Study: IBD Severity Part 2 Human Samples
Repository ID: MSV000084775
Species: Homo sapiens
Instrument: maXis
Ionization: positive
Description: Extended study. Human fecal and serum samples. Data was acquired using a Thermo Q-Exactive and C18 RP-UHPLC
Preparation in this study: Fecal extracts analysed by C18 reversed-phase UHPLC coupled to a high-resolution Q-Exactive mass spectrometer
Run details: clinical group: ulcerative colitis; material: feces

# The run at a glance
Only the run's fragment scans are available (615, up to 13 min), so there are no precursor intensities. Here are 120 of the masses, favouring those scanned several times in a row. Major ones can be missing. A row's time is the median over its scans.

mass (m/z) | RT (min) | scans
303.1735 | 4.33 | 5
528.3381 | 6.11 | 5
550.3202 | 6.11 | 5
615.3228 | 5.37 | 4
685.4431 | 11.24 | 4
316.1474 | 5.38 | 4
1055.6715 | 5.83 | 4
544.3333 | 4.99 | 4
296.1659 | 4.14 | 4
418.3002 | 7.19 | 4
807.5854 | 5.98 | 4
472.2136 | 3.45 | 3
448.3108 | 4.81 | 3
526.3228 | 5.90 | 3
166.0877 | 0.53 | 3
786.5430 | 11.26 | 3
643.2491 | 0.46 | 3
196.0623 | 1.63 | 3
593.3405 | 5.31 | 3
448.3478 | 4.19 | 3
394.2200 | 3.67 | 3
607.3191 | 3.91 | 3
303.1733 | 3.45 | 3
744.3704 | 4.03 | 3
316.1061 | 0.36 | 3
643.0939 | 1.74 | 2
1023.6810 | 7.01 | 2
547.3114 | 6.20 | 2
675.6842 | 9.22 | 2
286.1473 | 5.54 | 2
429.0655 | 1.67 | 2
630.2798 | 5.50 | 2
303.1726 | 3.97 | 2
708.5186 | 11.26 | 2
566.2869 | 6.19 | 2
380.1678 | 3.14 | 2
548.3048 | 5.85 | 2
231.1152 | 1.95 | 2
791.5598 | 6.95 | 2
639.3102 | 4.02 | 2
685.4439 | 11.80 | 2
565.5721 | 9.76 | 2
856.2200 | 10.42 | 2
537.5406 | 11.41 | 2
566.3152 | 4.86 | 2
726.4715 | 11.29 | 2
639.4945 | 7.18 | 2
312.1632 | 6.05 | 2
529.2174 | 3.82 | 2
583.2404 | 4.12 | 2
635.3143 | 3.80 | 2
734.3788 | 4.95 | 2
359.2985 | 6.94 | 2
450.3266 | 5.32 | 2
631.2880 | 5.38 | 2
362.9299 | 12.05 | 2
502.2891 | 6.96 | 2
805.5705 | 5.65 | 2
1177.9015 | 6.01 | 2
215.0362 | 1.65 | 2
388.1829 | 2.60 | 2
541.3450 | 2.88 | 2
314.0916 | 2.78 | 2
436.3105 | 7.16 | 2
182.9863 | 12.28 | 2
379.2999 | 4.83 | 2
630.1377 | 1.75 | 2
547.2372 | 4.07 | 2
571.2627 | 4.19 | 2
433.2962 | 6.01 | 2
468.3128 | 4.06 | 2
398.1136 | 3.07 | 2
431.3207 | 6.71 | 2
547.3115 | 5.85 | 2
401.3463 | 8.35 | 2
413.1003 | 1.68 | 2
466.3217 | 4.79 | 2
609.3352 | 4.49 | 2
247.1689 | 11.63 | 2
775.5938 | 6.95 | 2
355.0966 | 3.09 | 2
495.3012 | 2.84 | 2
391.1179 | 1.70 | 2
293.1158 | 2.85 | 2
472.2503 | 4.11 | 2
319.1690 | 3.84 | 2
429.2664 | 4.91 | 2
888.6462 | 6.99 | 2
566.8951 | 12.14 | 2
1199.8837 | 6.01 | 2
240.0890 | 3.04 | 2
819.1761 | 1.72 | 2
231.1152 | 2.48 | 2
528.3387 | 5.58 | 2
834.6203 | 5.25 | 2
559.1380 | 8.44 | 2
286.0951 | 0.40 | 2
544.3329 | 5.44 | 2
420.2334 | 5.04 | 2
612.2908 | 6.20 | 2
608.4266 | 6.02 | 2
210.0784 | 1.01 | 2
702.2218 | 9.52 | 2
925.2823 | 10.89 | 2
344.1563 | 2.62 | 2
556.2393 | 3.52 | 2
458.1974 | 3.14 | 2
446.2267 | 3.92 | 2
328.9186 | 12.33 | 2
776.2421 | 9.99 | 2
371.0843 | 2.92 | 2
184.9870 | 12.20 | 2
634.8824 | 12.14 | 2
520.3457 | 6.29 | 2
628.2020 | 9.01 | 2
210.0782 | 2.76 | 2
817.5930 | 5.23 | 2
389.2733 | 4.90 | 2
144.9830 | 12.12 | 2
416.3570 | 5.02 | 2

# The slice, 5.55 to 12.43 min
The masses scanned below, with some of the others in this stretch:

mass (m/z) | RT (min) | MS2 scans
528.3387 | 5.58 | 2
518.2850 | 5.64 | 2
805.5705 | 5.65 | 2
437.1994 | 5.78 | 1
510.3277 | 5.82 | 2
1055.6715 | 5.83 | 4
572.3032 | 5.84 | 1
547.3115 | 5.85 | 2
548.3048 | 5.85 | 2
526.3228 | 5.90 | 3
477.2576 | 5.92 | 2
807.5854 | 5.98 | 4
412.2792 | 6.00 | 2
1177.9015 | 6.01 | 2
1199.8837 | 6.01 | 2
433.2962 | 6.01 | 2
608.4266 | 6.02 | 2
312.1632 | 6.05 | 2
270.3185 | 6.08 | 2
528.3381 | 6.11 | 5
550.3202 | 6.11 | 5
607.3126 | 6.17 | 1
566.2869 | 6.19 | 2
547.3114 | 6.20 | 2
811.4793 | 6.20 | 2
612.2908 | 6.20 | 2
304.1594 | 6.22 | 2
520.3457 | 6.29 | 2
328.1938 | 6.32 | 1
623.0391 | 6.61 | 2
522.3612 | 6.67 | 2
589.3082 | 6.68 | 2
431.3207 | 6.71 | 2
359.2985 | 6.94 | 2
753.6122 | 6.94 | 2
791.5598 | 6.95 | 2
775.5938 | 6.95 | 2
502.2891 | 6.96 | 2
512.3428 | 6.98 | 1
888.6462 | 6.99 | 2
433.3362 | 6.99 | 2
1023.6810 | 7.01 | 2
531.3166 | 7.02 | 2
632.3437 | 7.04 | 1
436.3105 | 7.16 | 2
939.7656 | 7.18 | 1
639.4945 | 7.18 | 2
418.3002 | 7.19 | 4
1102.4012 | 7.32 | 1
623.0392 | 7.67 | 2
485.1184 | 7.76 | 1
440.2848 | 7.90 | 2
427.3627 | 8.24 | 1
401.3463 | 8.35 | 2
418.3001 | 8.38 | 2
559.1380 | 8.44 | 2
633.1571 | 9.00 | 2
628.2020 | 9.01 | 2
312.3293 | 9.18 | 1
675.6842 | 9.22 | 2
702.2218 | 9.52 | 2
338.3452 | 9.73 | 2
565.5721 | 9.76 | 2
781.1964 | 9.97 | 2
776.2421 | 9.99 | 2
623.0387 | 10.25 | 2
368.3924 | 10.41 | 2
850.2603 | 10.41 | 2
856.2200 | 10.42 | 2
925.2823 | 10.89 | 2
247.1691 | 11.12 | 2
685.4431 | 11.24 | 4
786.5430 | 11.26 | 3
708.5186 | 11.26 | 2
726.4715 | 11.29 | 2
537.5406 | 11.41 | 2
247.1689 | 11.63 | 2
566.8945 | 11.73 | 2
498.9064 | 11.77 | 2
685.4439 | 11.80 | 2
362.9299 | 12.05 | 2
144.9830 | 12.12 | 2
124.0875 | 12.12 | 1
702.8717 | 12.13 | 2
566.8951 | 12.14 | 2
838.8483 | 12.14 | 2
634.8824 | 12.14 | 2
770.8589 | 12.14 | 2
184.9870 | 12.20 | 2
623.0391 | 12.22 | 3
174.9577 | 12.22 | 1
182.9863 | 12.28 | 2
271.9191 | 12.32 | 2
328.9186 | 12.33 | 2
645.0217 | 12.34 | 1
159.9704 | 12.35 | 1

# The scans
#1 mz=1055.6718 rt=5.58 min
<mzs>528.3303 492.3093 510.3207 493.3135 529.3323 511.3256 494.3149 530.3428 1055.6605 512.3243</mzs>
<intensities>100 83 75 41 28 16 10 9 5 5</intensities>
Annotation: The ion is C62H91N2O12+.
Chance of each structure for C31H45NO6 [2M+H]+: CC(CCC(=O)Nc1ccc(O)c(C(=O)O)c1)C1CCC2C3CCC4CC(O)CCC4(C)C3CC(O)C12C (in silico) 0.18 | CC(CCC(=O)Nc1ccc(O)c(C(=O)O)c1)C1CCC2C3C(O)CC4CC(O)CCC4(C)C3CCC12C 0.06 | other 0.76

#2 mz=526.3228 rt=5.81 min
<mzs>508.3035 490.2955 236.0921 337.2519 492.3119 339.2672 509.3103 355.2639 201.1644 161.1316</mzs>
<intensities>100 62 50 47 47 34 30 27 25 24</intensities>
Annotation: Ion formula probably C31H44NO6+.
Chance of each structure for C31H43NO6 [M+H]+: CC(CCC(=O)Nc1ccc(O)c(C(=O)O)c1)C1CCC2C3C(O)CC4CC(=O)CCC4(C)C3CCC12C (in silico) 0.17 | other 0.83
Peak assignments: m/z 508.3035 C31H42NO5+ loss of H2O | m/z 490.2955 C31H40NO4+ loss of 2 H2O | m/z 355.2639 C24H35O2+ loss of C7H9NO4 | m/z 339.2672 C24H35O+ loss of C7H9NO5 | m/z 337.2519 C24H33O+ loss of C7H11NO5 | m/z 236.0921 C12H14NO4+ | m/z 201.1644 C15H21+ | m/z 161.1316 C12H17+

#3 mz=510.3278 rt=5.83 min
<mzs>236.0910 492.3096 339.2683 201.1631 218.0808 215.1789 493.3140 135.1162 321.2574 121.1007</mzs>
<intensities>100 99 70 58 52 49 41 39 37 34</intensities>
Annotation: Ion formula probably C31H44NO5+.
Peak assignments: m/z 492.3096 C31H42NO4+ loss of H2O | m/z 339.2683 C24H35O+ loss of C7H9NO4 | m/z 321.2574 C24H33+ loss of C7H11NO5 | m/z 236.0910 C12H14NO4+ | m/z 218.0808 C12H12NO3+ | m/z 215.1789 C16H23+ | m/z 201.1631 C15H21+ | m/z 135.1162 C10H15+ | m/z 121.1007 C9H13+

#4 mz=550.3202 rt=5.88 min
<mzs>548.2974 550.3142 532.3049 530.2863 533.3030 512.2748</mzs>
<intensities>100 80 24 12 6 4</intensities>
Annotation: Ion formula probably C31H45NNaO6+. This scan alone may not settle the call.

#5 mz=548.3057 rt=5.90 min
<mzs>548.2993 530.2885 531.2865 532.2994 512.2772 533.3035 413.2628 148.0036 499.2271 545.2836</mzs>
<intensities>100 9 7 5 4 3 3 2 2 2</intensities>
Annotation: [M+H]+ of C33H41NO6; best candidate, uncertain: Prostaglandin E2 p-benzamidophenyl ester, CCCCCC(O)C=CC1C(O)CC(=O)C1CC=CCCCC(=O)Oc1ccc(NC(=O)c2ccccc2)cc1.

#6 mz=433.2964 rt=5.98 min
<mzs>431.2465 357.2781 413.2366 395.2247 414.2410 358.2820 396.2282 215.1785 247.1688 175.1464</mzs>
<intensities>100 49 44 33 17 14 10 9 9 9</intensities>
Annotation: Ion formula probably C24H42NaO5+. This ion alone may not settle the call. Much of the strong signal is not assigned to this ion.

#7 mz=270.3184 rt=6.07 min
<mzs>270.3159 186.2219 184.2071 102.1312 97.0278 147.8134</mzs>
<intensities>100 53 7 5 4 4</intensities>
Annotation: Ion formula probably C18H40N+.
Peak assignments: m/z 270.3159 C18H40N+ precursor | m/z 186.2219 C12H28N+ loss of C6H12 | m/z 184.2071 C12H26N+ loss of C6H14

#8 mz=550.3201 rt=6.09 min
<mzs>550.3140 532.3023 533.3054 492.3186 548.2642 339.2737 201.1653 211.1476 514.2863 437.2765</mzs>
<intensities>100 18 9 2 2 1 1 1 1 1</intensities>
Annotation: Likely formula C31H45NO6 ([M+Na]+, ion C31H45NNaO6+). Likely class: Steroids and steroid derivatives. This scan alone may not settle the call.
Chance of each structure for C31H45NO6 [M+Na]+: CC(CCC(=O)Nc1ccc(O)c(C(=O)O)c1)C1CCC2C3CCC4CC(O)CCC4(C)C3CC(O)C12C (in silico) 0.12 | CC(CCC(=O)Nc1ccc(O)c(C(=O)O)c1)C1CCC2C3C(O)CC4CC(O)CCC4(C)C3CCC12C 0.04 | other 0.84
Peak assignments: m/z 550.3140 C31H45NNaO6+ precursor | m/z 532.3023 C31H43NNaO5+ loss of H2O | m/z 211.1476 C16H19+

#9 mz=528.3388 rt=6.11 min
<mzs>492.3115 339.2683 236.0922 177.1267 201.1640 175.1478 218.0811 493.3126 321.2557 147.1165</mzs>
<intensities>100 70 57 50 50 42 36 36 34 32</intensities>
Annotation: Appears at about the same time as scan 8, and the two masses fit one molecule, C31H45NO6, as [M+Na]+ there and [M+H]+ here. [M+H]+ of C31H45NO6; a weak lead is CC(CCC(=O)Nc1ccc(O)c(C(=O)O)c1)C1CCC2C3C(O)CC4CC(O)CCC4(C)C3CCC12C or something close to it.
Chance of each structure for C31H45NO6 [M+H]+: CC(CCC(=O)Nc1ccc(O)c(C(=O)O)c1)C1CCC2C3C(O)CC4CC(O)CCC4(C)C3CCC12C 0.21 | other 0.79
Peak assignments: m/z 492.3115 C31H42NO4+ loss of 2 H2O | m/z 339.2683 C24H35O+ loss of C7H11NO5 | m/z 321.2557 C24H33+ | m/z 236.0922 C12H14NO4+ | m/z 218.0811 C12H12NO3+ | m/z 201.1640 C15H21+ | m/z 177.1267 C12H17O+ | m/z 175.1478 C13H19+ | m/z 147.1165 C11H15+

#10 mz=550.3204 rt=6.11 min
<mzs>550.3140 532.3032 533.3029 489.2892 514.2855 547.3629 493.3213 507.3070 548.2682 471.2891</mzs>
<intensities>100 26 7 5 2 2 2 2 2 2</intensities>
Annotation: Appears at about the same time as scan 9, and the two masses fit one molecule, C31H45NO6, as [M+H]+ there and [M+Na]+ here. The ion is then C31H45NNaO6+.
Chance of each structure for C31H45NO6 [M+Na]+: CC(CCC(=O)Nc1ccc(O)c(C(=O)O)c1)C1CCC2C3CCC4CC(O)CCC4(C)C3CC(O)C12C (in silico) 0.10 | CC(CCC(=O)Nc1ccc(O)c(C(=O)O)c1)C1CCC2C3C(O)CC4CC(O)CCC4(C)C3CCC12C 0.03 | other 0.87
Peak assignments: m/z 550.3140 C31H45NNaO6+ precursor | m/z 532.3032 C31H43NNaO5+ loss of H2O | m/z 507.3070 C30H44NaO5+ loss of HNCO | m/z 489.2892 C30H42NaO4+ loss of CH3NO2 | m/z 471.2891 C30H40NaO3+ loss of CH5NO3

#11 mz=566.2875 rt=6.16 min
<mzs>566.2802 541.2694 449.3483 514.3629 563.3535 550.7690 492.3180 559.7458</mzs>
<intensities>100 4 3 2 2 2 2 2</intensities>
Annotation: Ion formula probably C31H45KNO6+. This ion alone may not settle the call.

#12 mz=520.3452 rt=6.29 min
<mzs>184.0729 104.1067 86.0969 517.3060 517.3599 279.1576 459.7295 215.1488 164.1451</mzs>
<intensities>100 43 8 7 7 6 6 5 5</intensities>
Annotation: Tentatively the lipid LPC 18:2 (C26H50NO7P, [M+H]+).
Peak assignments: m/z 279.1576 C16H23O4+ | m/z 104.1067 C5H14NO+ | m/z 86.0969 C5H12N+

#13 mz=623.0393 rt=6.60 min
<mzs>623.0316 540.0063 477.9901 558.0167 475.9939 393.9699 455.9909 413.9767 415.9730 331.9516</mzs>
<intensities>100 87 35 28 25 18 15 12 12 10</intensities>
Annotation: Likely inorganic or metal-containing ion. This scan alone may not settle the call.

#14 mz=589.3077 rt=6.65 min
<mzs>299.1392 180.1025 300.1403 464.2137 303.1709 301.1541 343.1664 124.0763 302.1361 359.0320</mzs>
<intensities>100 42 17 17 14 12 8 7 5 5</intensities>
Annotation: [M+H]+ of C33H40N4O6; a weak lead is C=CC1=C(C)C(Cc2[nH]c(Cc3[nH]c(C=C4NC(=O)C(C)=C4CC)c(C)c3CCC(=O)O)c(CCC(=O)O)c2C)NC1=O or something close to it.
Peak assignments: m/z 464.2137 C26H30N3O5+ loss of C7H11NO | m/z 180.1025 C10H14NO2+ | m/z 124.0763 C7H10NO+

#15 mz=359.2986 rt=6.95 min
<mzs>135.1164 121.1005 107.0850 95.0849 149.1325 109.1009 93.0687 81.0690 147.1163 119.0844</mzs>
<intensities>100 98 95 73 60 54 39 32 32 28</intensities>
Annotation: [M+H-H2O]+ of C24H40O3; best candidate, uncertain: Lithocholic acid, CC(CCC(=O)O)C1CCC2C3CCC4CC(O)CCC4(C)C3CCC12C. Likely class: Steroids and steroid derivatives.
Chance of each structure for C24H40O3 [M+H-H2O]+: Lithocholic acid, CC(CCC(=O)O)C1CCC2C3CCC4CC(O)CCC4(C)C3CCC12C 0.60 | CC(CCC(=O)O)C1CCC2C3CCC4CCCC(O)C4(C)C3CCC12C 0.04 | 7alpha-Hydroxy-5beta-cholan-24-oic Acid, CC(CCC(=O)O)C1CCC2C3C(O)CC4CCCCC4(C)C3CCC12C 0.03 | other 0.33
Peak assignments: m/z 149.1325 C11H17+ | m/z 147.1163 C11H15+ | m/z 135.1164 C10H15+ | m/z 121.1005 C9H13+ | m/z 119.0844 C9H11+ | m/z 109.1009 C8H13+ | m/z 107.0850 C8H11+ | m/z 95.0849 C7H11+ | m/z 93.0687 C7H9+ | m/z 81.0690 C6H9+

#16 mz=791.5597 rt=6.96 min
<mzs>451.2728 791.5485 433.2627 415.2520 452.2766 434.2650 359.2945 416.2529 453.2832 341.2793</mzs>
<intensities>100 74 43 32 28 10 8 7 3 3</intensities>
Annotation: Ion formula probably C48H80KO6+. This ion alone may not settle the call.

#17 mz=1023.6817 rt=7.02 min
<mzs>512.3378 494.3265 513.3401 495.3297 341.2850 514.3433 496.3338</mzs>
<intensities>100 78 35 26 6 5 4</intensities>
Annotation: Ion formula probably C62H91N2O10+.
Chance of each structure for C31H45NO5 [2M+H]+: CC(CCC(=O)Nc1ccc(O)c(C(=O)O)c1)C1CCC2C3CCC4CC(O)CCC4(C)C3CCC12C (in silico) 0.19 | other 0.81
Peak assignments: m/z 341.2850 C24H37O+

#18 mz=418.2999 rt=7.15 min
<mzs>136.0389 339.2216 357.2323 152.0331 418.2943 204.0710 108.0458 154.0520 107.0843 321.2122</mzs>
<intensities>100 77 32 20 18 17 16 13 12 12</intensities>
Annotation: The ion is C25H40NO4+. This scan alone may not settle the call.

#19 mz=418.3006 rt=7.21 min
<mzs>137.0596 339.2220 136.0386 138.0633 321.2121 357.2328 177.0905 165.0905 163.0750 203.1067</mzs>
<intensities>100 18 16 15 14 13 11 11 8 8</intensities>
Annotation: Tentatively the lipid FA 18:1 amide of 5-aminosalicylic acid (C25H39NO4, [M+H]+). This scan alone may not settle the call.
Peak assignments: m/z 203.1067 C13H15O2+ | m/z 177.0905 C11H13O2+ | m/z 165.0905 C10H13O2+ | m/z 163.0750 C10H11O2+ | m/z 137.0596 C8H9O2+ | m/z 136.0386 C7H6NO2+

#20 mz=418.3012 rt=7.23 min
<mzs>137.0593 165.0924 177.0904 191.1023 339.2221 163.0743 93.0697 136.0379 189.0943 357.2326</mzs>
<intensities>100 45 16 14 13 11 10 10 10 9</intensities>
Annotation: Ion formula probably C25H40NO4+. This scan alone may not settle the call.
Peak assignments: m/z 177.0904 C11H13O2+ | m/z 163.0743 C10H11O2+ | m/z 137.0593 C8H9O2+ | m/z 136.0379 C7H6NO2+ | m/z 93.0697 C7H9+

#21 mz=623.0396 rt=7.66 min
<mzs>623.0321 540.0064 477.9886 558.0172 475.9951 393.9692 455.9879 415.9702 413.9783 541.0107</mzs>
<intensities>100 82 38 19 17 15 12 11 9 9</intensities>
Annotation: Likely inorganic or metal-containing ion. This scan alone may not settle the call.

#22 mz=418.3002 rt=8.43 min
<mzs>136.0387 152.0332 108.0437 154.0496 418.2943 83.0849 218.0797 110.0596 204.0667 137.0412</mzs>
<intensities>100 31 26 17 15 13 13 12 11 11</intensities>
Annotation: Tentatively the lipid FA 18:1 amide of 5-aminosalicylic acid (C25H39NO4, [M+H]+). This scan alone may not settle the call.
Peak assignments: m/z 418.2943 C25H40NO4+ precursor | m/z 218.0797 C12H12NO3+ | m/z 204.0667 C11H10NO3+ | m/z 154.0496 C7H8NO3+ | m/z 152.0332 C7H6NO3+ | m/z 136.0387 C7H6NO2+ | m/z 110.0596 C6H8NO+ | m/z 108.0437 C6H6NO+ | m/z 83.0849 C6H11+

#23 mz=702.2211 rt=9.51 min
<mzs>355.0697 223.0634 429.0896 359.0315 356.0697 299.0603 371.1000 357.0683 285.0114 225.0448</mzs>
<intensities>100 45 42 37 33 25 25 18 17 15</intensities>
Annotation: Likely siloxane background ion.

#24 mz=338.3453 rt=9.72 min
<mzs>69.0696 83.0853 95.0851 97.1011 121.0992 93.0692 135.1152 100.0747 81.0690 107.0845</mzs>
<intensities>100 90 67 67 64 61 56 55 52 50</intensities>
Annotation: Probably FA 22:1 amide, C22H43NO, as [M+H]+.
Peak assignments: m/z 135.1152 C10H15+ | m/z 121.0992 C9H13+ | m/z 107.0845 C8H11+ | m/z 100.0747 C5H10NO+ | m/z 97.1011 C7H13+ | m/z 95.0851 C7H11+ | m/z 93.0692 C7H9+ | m/z 83.0853 C6H11+ | m/z 81.0690 C6H9+ | m/z 69.0696 C5H9+

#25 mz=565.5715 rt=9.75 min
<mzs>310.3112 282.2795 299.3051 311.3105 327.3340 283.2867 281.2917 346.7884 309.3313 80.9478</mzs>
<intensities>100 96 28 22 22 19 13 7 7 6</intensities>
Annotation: [M+H]+ of C36H72N2O2; probably N-[2-(hexadecanoylamino)ethyl]octadecanamide, CCCCCCCCCCCCCCCCCC(=O)NCCNC(=O)CCCCCCCCCCCCCCC or a near isomer. Likely class: Fatty Acyls.
Peak assignments: m/z 327.3340 C20H43N2O+ | m/z 310.3112 C20H40NO+ | m/z 299.3051 C18H39N2O+ | m/z 282.2795 C18H36NO+ | m/z 281.2917 C18H37N2+

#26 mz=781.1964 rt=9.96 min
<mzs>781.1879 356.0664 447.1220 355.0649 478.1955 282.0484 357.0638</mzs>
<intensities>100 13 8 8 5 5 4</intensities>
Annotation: Likely siloxane background ion. This scan alone may not settle the call.

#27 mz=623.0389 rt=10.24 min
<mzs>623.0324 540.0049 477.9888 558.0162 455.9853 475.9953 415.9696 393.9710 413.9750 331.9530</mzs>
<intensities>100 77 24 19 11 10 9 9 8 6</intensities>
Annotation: Likely inorganic or metal-containing ion. This scan alone may not settle the call.

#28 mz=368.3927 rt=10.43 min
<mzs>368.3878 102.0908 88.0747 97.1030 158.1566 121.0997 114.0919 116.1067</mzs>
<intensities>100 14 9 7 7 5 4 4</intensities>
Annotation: Ion formula probably C24H50NO+.
Peak assignments: m/z 368.3878 C24H50NO+ precursor | m/z 121.0997 C9H13+ | m/z 116.1067 C6H14NO+ | m/z 114.0919 C6H12NO+ | m/z 102.0908 C5H12NO+ | m/z 88.0747 C4H10NO+

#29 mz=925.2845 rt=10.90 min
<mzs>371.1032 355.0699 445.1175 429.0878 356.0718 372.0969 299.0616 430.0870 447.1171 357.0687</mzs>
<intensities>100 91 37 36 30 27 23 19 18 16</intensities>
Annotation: Likely siloxane background ion.

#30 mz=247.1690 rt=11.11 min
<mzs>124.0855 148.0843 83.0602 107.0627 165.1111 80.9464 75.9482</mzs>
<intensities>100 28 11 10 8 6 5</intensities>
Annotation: Ion formula probably C12H19N6+.
Peak assignments: m/z 165.1111 C8H13N4+ loss of C4H6N2 | m/z 148.0843 C8H10N3+ loss of C4H9N3 | m/z 124.0855 C6H10N3+ loss of C6H9N3 | m/z 83.0602 C4H7N2+ loss of C8H12N4

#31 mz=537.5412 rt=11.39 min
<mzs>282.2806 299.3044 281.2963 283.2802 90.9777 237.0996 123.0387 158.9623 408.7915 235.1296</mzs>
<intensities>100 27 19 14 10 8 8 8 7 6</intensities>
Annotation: [M+H]+ of C34H68N2O2; a weak lead is N-[2-(hexadecanoylamino)ethyl]hexadecanamide, CCCCCCCCCCCCCCCC(=O)NCCNC(=O)CCCCCCCCCCCCCCC or something close to it.
Peak assignments: m/z 299.3044 C18H39N2O+ | m/z 282.2806 C18H36NO+ | m/z 281.2963 C18H37N2+

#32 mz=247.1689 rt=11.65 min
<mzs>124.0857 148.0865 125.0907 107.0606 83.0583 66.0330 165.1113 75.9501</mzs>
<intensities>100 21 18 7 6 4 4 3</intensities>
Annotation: Ion formula probably C12H19N6+.
Peak assignments: m/z 148.0865 C8H10N3+ loss of C4H9N3 | m/z 124.0857 C6H10N3+ loss of C6H9N3 | m/z 107.0606 C6H7N2+ loss of C6H12N4 | m/z 83.0583 C4H7N2+ loss of C8H12N4 | m/z 66.0330 C4H4N+ loss of C8H15N5

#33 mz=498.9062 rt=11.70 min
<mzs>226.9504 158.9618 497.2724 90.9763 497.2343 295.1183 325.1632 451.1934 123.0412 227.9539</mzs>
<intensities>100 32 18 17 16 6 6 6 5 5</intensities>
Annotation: Likely inorganic or metal-containing ion.

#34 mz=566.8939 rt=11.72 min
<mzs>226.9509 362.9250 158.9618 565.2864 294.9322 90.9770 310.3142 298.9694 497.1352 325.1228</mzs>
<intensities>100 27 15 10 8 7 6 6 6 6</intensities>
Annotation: Likely inorganic or metal-containing ion.

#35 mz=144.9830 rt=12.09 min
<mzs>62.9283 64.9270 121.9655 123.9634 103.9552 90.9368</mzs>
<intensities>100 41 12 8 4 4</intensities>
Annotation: Likely inorganic or metal-containing ion.

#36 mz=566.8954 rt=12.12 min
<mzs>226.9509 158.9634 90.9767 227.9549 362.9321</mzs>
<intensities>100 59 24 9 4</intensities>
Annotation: Likely inorganic or metal-containing ion.

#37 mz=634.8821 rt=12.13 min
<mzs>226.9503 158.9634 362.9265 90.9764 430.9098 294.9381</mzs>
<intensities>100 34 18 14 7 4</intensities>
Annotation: Likely inorganic or metal-containing ion.

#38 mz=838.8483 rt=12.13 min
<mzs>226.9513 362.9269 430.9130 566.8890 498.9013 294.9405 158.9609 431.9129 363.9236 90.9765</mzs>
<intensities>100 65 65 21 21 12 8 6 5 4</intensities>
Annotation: Probably not a sample metabolite as such: salt cluster ion, C12H8O20F6Na11+.

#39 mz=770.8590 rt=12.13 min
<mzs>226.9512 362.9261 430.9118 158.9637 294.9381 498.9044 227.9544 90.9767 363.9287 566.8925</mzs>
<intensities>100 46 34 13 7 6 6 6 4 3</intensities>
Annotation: Probably not a sample metabolite as such: salt cluster ion, C11H7O18F6Na10+. This scan alone may not settle the call.

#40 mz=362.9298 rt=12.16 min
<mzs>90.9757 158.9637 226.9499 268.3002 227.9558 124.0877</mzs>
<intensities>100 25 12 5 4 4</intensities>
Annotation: Likely salt cluster ion.

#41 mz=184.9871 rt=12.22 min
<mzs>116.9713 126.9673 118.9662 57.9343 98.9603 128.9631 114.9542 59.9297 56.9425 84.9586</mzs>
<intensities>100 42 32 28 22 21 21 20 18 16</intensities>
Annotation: Likely inorganic or metal-containing ion. This scan alone may not settle the call.

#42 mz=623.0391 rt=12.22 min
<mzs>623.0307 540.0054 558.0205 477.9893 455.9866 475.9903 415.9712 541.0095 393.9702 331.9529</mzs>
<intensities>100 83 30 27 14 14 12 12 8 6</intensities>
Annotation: Likely inorganic or metal-containing ion. This scan alone may not settle the call.

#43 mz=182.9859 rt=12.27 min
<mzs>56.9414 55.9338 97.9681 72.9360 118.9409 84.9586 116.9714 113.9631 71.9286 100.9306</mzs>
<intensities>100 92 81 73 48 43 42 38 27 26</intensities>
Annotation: Likely inorganic or metal-containing ion.

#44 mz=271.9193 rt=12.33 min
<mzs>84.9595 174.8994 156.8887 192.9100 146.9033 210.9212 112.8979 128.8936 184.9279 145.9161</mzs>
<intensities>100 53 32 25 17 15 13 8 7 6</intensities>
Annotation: Likely inorganic or metal-containing ion.

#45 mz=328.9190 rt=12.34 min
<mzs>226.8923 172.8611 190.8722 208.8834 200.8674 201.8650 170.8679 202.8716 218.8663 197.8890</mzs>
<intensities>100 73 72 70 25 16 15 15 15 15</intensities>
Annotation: Likely inorganic or metal-containing ion.

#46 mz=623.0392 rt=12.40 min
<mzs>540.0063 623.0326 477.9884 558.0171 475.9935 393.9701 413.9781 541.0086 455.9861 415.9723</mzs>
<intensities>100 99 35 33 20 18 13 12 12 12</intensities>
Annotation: Likely inorganic or metal-containing ion. This scan alone may not settle the call.

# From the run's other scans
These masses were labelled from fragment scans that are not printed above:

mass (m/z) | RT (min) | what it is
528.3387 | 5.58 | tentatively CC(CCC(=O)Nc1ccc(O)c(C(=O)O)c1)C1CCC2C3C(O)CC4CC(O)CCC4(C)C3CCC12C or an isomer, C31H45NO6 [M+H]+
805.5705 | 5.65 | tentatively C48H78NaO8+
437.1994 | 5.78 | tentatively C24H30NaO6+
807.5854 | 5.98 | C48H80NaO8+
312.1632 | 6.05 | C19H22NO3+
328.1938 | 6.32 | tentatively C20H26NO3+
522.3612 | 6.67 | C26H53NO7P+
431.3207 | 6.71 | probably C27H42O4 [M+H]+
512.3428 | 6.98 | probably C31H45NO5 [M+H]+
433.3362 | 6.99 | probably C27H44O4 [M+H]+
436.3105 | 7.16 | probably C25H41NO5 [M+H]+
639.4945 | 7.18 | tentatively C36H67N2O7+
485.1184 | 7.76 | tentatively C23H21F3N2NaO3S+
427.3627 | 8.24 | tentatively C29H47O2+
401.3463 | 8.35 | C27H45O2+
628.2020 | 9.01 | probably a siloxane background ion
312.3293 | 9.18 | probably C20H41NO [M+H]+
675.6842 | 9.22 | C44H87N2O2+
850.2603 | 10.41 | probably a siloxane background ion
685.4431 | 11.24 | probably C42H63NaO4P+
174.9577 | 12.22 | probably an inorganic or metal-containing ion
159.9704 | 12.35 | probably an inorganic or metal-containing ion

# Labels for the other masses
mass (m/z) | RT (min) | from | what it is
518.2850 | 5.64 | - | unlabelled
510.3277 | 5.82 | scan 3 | tentatively C31H44NO5+
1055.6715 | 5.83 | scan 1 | C62H91N2O12+
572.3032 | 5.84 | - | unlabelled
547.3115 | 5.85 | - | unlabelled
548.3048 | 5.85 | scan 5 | tentatively Prostaglandin E2 p-benzamidophenyl ester, C33H41NO6 [M+H]+
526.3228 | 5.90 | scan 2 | tentatively C31H44NO6+
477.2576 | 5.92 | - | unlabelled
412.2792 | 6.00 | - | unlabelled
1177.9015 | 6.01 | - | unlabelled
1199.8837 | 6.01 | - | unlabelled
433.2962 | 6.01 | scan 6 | tentatively C24H42NaO5+ (the spectrum may be mixed)
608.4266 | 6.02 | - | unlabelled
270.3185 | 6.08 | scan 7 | tentatively C18H40N+
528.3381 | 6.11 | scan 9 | tentatively CC(CCC(=O)Nc1ccc(O)c(C(=O)O)c1)C1CCC2C3C(O)CC4CC(O)CCC4(C)C3CCC12C or an isomer, C31H45NO6 [M+H]+
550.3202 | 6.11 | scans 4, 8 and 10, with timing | probably [M+Na]+ of the molecule that gives 528.3381 (C31H45NO6)
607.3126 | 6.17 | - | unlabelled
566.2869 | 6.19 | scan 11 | tentatively C31H45KNO6+
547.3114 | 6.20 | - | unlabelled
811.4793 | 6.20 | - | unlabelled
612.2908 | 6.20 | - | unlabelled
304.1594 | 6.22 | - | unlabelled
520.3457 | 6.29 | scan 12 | tentatively LPC 18:2, C26H50NO7P [M+H]+
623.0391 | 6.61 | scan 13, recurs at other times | probably an inorganic or metal-containing ion (perhaps background, or a peak's tail)
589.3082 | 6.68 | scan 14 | tentatively C=CC1=C(C)C(Cc2[nH]c(Cc3[nH]c(C=C4NC(=O)C(C)=C4CC)c(C)c3CCC(=O)O)c(CCC(=O)O)c2C)NC1=O or an isomer, C33H40N4O6 [M+H]+
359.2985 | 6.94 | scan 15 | tentatively Lithocholic acid, C24H40O3 [M+H-H2O]+
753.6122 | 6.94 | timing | probably [2M+H]+ of the molecule that gives 359.2985 (tentatively Lithocholic acid)
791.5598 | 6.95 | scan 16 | tentatively C48H80KO6+
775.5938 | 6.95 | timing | probably [2M+Na]+ of the molecule that gives 359.2985 (tentatively Lithocholic acid)
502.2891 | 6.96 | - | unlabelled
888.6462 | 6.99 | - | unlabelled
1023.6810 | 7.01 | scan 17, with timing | probably [2M+H]+ of the molecule that gives 512.3428 (C31H45NO5)
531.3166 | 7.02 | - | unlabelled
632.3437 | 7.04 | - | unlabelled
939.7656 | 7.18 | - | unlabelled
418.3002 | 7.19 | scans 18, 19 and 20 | tentatively FA 18:1 amide of 5-aminosalicylic acid, C25H39NO4 [M+H]+
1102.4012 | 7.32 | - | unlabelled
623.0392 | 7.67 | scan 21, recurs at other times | probably an inorganic or metal-containing ion (perhaps background, or a peak's tail)
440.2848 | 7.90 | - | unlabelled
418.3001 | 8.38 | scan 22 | tentatively FA 18:1 amide of 5-aminosalicylic acid, C25H39NO4 [M+H]+
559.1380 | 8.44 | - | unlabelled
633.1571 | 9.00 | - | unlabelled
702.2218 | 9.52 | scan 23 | probably a siloxane background ion
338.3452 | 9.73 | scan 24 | likely FA 22:1 amide, C22H43NO [M+H]+, usually a lab contaminant
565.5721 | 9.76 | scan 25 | likely N-[2-(hexadecanoylamino)ethyl]octadecanamide or an isomer, C36H72N2O2 [M+H]+, usually a lab contaminant
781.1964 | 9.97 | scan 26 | probably a siloxane background ion
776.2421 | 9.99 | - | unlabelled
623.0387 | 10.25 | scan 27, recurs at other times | probably an inorganic or metal-containing ion (perhaps background, or a peak's tail)
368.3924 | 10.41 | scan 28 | tentatively C24H50NO+
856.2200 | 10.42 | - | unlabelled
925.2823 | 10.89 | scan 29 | probably a siloxane background ion
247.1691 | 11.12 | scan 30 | tentatively C12H19N6+
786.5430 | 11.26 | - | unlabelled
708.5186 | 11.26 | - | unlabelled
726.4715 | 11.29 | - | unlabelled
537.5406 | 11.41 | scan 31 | tentatively N-[2-(hexadecanoylamino)ethyl]hexadecanamide or an isomer, C34H68N2O2 [M+H]+, usually a lab contaminant
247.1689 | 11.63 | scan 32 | tentatively C12H19N6+
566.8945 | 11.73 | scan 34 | probably an inorganic or metal-containing ion
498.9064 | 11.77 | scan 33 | probably an inorganic or metal-containing ion
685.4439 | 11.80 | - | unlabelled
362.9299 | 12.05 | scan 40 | probably a salt cluster ion
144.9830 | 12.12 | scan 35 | probably an inorganic or metal-containing ion
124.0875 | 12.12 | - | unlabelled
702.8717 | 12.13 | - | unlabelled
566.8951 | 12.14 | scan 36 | probably an inorganic or metal-containing ion
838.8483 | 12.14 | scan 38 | probably a salt cluster ion
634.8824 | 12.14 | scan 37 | probably an inorganic or metal-containing ion
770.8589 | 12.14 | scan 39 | probably a salt cluster ion
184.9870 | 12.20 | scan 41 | probably an inorganic or metal-containing ion
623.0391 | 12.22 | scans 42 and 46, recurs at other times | probably an inorganic or metal-containing ion (perhaps background, or a peak's tail)
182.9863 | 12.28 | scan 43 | probably an inorganic or metal-containing ion
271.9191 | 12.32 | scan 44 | probably an inorganic or metal-containing ion
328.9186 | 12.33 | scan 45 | probably an inorganic or metal-containing ion
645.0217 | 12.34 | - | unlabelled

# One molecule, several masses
- At 6.11 min, 2 masses probably come from one molecule, tentatively CC(CCC(=O)Nc1ccc(O)c(C(=O)O)c1)C1CCC2C3C(O)CC4CC(O)CCC4(C)C3CCC12C or an isomer (C31H45NO6): 528.3381 [M+H]+ and 550.3202 [M+Na]+.
- At 6.94 min, 3 masses probably come from one molecule, tentatively Lithocholic acid (C24H40O3): 359.2985 [M+H-H2O]+, 753.6122 [2M+H]+ and 775.5938 [2M+Na]+.
- At 6.98 min, 2 masses probably come from one molecule, C31H45NO5: 512.3428 [M+H]+ and 1023.6810 [2M+H]+.